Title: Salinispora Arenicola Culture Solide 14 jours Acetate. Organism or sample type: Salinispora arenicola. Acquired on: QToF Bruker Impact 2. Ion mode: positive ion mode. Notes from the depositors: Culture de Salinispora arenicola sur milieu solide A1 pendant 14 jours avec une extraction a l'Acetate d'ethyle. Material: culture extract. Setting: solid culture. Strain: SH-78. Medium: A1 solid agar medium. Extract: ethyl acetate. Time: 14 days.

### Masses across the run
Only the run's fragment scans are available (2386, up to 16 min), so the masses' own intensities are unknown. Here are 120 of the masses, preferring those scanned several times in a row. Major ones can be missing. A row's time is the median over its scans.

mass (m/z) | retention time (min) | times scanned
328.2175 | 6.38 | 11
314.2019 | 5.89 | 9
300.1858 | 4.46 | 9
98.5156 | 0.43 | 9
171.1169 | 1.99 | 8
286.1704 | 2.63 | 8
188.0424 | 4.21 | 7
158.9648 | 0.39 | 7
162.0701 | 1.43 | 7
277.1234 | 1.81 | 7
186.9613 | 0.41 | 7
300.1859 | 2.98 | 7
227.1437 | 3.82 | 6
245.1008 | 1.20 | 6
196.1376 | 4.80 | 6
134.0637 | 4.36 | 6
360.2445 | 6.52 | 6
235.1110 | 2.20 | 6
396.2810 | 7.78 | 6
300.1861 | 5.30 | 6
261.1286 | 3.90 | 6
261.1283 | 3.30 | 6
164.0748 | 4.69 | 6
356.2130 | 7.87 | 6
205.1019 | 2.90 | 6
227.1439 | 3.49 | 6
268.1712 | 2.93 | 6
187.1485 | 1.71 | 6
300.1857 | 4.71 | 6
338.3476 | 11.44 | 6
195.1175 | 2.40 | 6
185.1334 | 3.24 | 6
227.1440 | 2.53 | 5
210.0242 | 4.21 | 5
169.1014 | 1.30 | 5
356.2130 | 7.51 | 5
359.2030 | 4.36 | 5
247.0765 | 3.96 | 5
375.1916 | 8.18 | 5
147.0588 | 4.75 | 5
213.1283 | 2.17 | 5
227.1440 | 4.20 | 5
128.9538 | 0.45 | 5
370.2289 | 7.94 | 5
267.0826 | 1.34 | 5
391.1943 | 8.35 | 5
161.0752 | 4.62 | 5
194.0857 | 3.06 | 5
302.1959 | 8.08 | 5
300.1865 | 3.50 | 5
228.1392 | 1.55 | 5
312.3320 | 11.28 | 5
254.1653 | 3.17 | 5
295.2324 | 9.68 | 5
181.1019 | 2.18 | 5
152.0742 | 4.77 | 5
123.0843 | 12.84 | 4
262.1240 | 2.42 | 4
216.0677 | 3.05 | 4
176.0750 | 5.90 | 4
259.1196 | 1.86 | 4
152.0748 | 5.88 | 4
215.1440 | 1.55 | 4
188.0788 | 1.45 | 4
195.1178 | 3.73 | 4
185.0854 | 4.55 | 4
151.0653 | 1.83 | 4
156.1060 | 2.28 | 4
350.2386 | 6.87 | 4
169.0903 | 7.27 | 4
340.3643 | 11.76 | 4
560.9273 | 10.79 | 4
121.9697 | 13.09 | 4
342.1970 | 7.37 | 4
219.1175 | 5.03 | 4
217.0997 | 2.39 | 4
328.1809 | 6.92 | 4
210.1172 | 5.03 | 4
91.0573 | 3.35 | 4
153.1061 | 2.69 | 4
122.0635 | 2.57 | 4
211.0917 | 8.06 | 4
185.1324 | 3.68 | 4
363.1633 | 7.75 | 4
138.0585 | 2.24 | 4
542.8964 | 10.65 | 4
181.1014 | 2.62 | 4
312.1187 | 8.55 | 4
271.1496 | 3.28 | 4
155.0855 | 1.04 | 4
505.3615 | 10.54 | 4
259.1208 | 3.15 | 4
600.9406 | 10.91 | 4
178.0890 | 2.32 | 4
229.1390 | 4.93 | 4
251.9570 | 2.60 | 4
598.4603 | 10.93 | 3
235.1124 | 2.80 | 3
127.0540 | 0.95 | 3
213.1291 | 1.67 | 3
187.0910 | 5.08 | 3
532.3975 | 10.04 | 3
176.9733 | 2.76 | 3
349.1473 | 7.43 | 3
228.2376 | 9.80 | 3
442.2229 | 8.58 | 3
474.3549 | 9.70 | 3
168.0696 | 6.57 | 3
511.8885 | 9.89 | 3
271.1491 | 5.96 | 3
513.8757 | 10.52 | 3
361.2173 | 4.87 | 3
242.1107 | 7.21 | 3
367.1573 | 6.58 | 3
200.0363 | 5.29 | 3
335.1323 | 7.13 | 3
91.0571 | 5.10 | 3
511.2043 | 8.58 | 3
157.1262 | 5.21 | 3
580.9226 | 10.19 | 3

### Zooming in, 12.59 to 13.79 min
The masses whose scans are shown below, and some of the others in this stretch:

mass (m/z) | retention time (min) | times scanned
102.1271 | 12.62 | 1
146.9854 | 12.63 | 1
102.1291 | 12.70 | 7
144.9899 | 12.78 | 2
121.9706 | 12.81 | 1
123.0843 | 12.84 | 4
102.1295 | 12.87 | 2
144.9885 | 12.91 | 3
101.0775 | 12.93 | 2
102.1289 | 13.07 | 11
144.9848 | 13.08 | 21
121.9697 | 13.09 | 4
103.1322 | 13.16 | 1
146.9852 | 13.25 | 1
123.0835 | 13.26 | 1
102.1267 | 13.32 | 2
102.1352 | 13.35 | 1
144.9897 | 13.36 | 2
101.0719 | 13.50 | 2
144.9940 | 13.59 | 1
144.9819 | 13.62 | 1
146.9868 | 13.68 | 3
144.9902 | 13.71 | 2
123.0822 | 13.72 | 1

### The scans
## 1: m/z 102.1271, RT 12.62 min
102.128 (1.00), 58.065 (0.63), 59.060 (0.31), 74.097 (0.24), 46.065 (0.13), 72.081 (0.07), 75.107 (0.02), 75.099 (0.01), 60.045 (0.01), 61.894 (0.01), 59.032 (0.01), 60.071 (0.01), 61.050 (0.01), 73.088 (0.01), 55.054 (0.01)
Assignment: [M+H]+ of C6H15N, probably Triethylamine, CCN(CC)CC. Confidence 0.82. Likely class: Organonitrogen compounds.
Chance of each structure for C6H15N [M+H]+:
82% Triethylamine, CCN(CC)CC
18% other
Peak formulas, by exact mass:
46.065: C2H8N+ (C4H8 lost)
58.065: C3H8N+ (C3H8 lost)
72.081: C4H10N+ (C2H6 lost)
74.097: C4H12N+ (C2H4 lost)
102.128: precursor

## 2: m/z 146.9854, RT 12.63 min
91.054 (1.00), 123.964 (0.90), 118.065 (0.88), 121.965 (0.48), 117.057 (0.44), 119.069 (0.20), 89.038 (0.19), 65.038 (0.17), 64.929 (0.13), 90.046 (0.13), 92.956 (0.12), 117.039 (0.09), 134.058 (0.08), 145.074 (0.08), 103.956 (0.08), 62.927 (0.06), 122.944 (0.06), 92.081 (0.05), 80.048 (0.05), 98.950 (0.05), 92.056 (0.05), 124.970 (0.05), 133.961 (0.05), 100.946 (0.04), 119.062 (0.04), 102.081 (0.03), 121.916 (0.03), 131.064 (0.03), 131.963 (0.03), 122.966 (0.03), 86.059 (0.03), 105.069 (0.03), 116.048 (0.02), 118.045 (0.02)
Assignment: Likely inorganic or metal-containing ion. Confidence 0.80.

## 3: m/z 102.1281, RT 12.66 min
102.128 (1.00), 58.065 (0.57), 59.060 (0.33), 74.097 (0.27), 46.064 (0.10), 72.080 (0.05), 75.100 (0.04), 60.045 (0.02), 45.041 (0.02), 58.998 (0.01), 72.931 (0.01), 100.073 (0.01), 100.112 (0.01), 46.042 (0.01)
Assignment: [M+H]+ of C6H15N, probably Triethylamine, CCN(CC)CC. Confidence 0.82.
Chance of each structure for C6H15N [M+H]+:
82% Triethylamine, CCN(CC)CC
18% other
Peak formulas, by exact mass:
46.064: C2H8N+ (C4H8 lost)
58.065: C3H8N+ (C3H8 lost)
72.080: C4H10N+ (C2H6 lost)
74.097: C4H12N+ (C2H4 lost)
102.128: precursor

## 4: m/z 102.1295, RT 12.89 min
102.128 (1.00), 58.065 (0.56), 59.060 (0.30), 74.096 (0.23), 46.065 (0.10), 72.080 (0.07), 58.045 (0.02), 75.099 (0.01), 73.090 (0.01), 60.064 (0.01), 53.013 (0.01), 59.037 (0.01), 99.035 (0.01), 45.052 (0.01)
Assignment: [M+H]+ of C6H15N, probably Triethylamine, CCN(CC)CC. Confidence 0.82.
Chance of each structure for C6H15N [M+H]+:
82% Triethylamine, CCN(CC)CC
18% other
Peak formulas, by exact mass:
46.065: C2H8N+ (C4H8 lost)
58.065: C3H8N+ (C3H8 lost)
72.080: C4H10N+ (C2H6 lost)
74.096: C4H12N+ (C2H4 lost)
102.128: precursor

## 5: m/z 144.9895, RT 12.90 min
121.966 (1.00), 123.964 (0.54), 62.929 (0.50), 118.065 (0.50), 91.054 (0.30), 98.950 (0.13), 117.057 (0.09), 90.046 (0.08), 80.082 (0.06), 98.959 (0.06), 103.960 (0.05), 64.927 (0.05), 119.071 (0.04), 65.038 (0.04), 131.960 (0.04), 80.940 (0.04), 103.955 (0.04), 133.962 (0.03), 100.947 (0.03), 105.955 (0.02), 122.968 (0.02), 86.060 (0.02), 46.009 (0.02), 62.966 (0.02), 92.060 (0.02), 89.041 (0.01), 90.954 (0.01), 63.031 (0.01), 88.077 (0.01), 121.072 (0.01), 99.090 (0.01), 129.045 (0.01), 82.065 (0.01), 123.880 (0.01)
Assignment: Likely inorganic or metal-containing ion. This scan alone may not settle the call. Confidence 0.78.

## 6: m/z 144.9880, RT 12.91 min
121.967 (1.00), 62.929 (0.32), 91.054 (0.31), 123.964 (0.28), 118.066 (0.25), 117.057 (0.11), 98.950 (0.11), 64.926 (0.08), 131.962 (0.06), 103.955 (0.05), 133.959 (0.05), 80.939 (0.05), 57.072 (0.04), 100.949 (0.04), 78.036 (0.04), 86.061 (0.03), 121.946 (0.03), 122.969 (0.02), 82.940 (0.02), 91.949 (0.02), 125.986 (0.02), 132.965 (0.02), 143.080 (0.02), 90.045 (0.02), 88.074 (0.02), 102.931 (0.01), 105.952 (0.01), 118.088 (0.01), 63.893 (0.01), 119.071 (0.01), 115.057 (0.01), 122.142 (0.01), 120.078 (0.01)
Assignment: Likely inorganic or metal-containing ion. This scan alone may not settle the call. Confidence 0.78.

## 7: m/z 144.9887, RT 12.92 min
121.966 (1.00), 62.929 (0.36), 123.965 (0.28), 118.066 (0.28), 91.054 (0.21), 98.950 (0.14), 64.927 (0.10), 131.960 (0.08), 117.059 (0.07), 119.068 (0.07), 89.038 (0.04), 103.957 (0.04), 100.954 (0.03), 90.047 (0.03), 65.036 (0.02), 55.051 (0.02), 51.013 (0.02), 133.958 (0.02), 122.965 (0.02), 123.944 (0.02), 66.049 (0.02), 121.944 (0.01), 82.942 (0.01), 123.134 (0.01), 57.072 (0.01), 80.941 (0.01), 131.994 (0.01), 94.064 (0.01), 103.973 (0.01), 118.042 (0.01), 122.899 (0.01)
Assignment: Likely inorganic or metal-containing ion. This scan alone may not settle the call. Confidence 0.76.

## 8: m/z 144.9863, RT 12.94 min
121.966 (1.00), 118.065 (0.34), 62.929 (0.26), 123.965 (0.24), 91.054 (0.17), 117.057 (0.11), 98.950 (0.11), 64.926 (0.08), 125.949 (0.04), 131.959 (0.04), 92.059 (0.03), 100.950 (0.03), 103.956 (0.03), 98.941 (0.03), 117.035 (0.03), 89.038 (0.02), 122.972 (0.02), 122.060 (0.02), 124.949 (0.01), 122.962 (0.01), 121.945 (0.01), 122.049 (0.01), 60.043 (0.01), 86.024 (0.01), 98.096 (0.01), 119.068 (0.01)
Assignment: Likely inorganic or metal-containing ion. This scan alone may not settle the call. Confidence 0.78.

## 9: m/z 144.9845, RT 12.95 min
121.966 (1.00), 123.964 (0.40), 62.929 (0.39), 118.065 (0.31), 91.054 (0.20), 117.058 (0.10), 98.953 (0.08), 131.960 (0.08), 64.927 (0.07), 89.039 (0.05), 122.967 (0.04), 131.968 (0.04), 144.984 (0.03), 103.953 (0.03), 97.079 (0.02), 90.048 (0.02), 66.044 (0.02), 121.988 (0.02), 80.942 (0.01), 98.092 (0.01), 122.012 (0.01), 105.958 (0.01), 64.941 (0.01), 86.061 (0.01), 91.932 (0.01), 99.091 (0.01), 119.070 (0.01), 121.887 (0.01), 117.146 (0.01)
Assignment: Likely inorganic or metal-containing ion. Confidence 0.80.

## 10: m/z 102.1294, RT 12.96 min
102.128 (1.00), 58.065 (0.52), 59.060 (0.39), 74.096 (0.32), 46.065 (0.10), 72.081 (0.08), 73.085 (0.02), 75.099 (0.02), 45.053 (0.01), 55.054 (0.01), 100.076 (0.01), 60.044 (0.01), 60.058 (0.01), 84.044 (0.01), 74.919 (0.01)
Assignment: [M+H]+ of C6H15N, probably Triethylamine, CCN(CC)CC. Confidence 0.82. Likely class: Organonitrogen compounds.
Chance of each structure for C6H15N [M+H]+:
82% Triethylamine, CCN(CC)CC
18% other
Peak formulas, by exact mass:
46.065: C2H8N+ (C4H8 lost)
58.065: C3H8N+ (C3H8 lost)
72.081: C4H10N+ (C2H6 lost)
74.096: C4H12N+ (C2H4 lost)
102.128: precursor

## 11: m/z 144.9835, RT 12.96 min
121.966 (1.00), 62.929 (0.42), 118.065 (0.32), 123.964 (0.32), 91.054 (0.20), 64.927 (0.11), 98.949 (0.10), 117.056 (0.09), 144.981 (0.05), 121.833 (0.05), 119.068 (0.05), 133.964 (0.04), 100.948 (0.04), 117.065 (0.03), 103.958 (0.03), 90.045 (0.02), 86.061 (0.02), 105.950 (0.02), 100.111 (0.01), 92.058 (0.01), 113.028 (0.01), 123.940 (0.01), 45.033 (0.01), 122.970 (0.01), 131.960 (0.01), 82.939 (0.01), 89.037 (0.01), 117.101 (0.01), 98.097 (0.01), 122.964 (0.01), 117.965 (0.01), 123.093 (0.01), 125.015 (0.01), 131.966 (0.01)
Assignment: Likely inorganic or metal-containing ion. Confidence 0.80.

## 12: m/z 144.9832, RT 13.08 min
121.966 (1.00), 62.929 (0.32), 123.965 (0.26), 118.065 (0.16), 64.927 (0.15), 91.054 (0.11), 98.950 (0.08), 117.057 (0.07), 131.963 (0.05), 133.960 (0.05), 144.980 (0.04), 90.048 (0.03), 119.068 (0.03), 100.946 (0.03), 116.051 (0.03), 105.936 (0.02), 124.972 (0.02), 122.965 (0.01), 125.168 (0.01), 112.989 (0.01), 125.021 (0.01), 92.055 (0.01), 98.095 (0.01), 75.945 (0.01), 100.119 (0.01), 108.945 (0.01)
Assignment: Likely inorganic or metal-containing ion. Confidence 0.80.

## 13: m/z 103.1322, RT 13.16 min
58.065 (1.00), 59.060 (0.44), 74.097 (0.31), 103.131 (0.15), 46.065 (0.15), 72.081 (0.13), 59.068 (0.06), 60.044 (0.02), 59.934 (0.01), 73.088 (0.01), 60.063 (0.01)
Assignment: [M+H]+ of C6H15N, probably Triethylamine, CCN(CC)CC. The selected precursor is its M+1 isotope peak. Confidence 0.78.

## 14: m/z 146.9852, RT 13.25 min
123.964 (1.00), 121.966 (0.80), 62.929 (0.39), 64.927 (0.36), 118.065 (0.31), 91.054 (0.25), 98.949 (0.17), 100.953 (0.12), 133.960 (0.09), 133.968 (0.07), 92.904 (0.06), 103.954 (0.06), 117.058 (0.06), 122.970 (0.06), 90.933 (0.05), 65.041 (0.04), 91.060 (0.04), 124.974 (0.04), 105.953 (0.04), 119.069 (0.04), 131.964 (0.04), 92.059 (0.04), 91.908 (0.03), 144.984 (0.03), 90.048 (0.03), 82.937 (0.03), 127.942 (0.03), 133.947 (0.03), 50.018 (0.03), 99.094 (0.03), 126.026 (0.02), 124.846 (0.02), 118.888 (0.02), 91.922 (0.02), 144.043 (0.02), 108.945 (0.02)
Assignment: Likely inorganic or metal-containing ion. Confidence 0.80.

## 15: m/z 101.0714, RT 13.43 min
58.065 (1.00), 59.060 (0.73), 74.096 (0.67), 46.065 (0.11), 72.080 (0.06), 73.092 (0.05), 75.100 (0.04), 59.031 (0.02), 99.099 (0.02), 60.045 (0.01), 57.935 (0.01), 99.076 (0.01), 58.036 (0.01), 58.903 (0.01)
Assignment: C4H9N2O+; most likely C4H8N2O as [M+H]+. No structure assigned. Confidence 0.87.
Peak formulas, by exact mass:
46.065: C2H8N+ (C2HNO lost)
58.065: C3H8N+ (HNCO lost)
59.060: C2H7N2+ (C2H2O lost)

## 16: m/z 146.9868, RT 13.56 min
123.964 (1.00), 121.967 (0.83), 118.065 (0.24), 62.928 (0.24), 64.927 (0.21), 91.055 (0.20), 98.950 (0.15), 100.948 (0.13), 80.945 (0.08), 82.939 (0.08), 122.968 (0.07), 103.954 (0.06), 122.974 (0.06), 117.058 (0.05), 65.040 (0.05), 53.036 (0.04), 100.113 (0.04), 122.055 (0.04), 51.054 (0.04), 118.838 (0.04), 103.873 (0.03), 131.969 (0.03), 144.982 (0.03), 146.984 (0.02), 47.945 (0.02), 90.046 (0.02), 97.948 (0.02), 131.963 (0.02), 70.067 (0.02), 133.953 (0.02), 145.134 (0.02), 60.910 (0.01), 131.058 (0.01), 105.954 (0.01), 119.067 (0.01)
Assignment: Likely inorganic or metal-containing ion. Confidence 0.80.

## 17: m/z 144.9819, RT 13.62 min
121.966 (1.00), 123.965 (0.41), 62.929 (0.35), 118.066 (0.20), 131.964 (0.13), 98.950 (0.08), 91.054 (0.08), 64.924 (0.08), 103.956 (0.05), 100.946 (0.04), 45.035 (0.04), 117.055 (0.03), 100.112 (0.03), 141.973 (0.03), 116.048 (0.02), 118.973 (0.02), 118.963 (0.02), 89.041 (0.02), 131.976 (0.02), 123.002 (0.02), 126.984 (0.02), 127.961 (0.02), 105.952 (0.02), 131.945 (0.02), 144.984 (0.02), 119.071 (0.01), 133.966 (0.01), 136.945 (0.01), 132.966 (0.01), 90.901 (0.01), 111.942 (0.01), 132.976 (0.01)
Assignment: Likely inorganic or metal-containing ion. Confidence 0.80.

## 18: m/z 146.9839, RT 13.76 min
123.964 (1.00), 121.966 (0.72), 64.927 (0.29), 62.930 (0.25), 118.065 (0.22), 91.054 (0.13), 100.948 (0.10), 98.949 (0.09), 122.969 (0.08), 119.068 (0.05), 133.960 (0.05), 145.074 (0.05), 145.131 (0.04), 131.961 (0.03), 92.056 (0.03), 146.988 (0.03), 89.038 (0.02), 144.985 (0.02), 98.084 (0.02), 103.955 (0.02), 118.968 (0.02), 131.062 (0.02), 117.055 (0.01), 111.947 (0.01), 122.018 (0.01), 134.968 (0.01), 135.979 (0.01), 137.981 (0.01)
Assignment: Likely inorganic or metal-containing ion. Confidence 0.80.

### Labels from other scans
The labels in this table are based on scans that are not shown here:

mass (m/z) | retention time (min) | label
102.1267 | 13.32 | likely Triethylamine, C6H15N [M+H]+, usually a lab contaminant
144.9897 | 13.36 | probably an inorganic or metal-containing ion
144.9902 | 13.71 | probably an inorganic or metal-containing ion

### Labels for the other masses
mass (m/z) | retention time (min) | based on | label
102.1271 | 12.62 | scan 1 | likely Triethylamine, C6H15N [M+H]+, usually a lab contaminant
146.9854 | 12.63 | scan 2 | probably an inorganic or metal-containing ion
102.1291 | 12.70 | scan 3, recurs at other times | likely Triethylamine, C6H15N [M+H]+, usually a lab contaminant (perhaps background, or a peak's tail)
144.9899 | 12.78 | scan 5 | probably an inorganic or metal-containing ion
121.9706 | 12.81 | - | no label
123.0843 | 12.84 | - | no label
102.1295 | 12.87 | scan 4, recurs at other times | likely Triethylamine, C6H15N [M+H]+, usually a lab contaminant (perhaps background, or a peak's tail)
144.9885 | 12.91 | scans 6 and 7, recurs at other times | probably an inorganic or metal-containing ion (perhaps background, or a peak's tail)
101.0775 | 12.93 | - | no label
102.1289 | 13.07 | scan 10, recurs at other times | likely Triethylamine, C6H15N [M+H]+, usually a lab contaminant (perhaps background, or a peak's tail)
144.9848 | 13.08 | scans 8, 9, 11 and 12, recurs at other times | probably an inorganic or metal-containing ion (perhaps background, or a peak's tail)
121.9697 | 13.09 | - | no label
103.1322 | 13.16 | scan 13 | perhaps an isotope peak of C6H16N+
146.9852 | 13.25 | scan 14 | probably an inorganic or metal-containing ion
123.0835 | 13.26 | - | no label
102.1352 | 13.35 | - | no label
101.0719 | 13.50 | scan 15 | probably C4H8N2O [M+H]+
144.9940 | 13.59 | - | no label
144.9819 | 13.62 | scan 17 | probably an inorganic or metal-containing ion
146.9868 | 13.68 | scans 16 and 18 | probably an inorganic or metal-containing ion
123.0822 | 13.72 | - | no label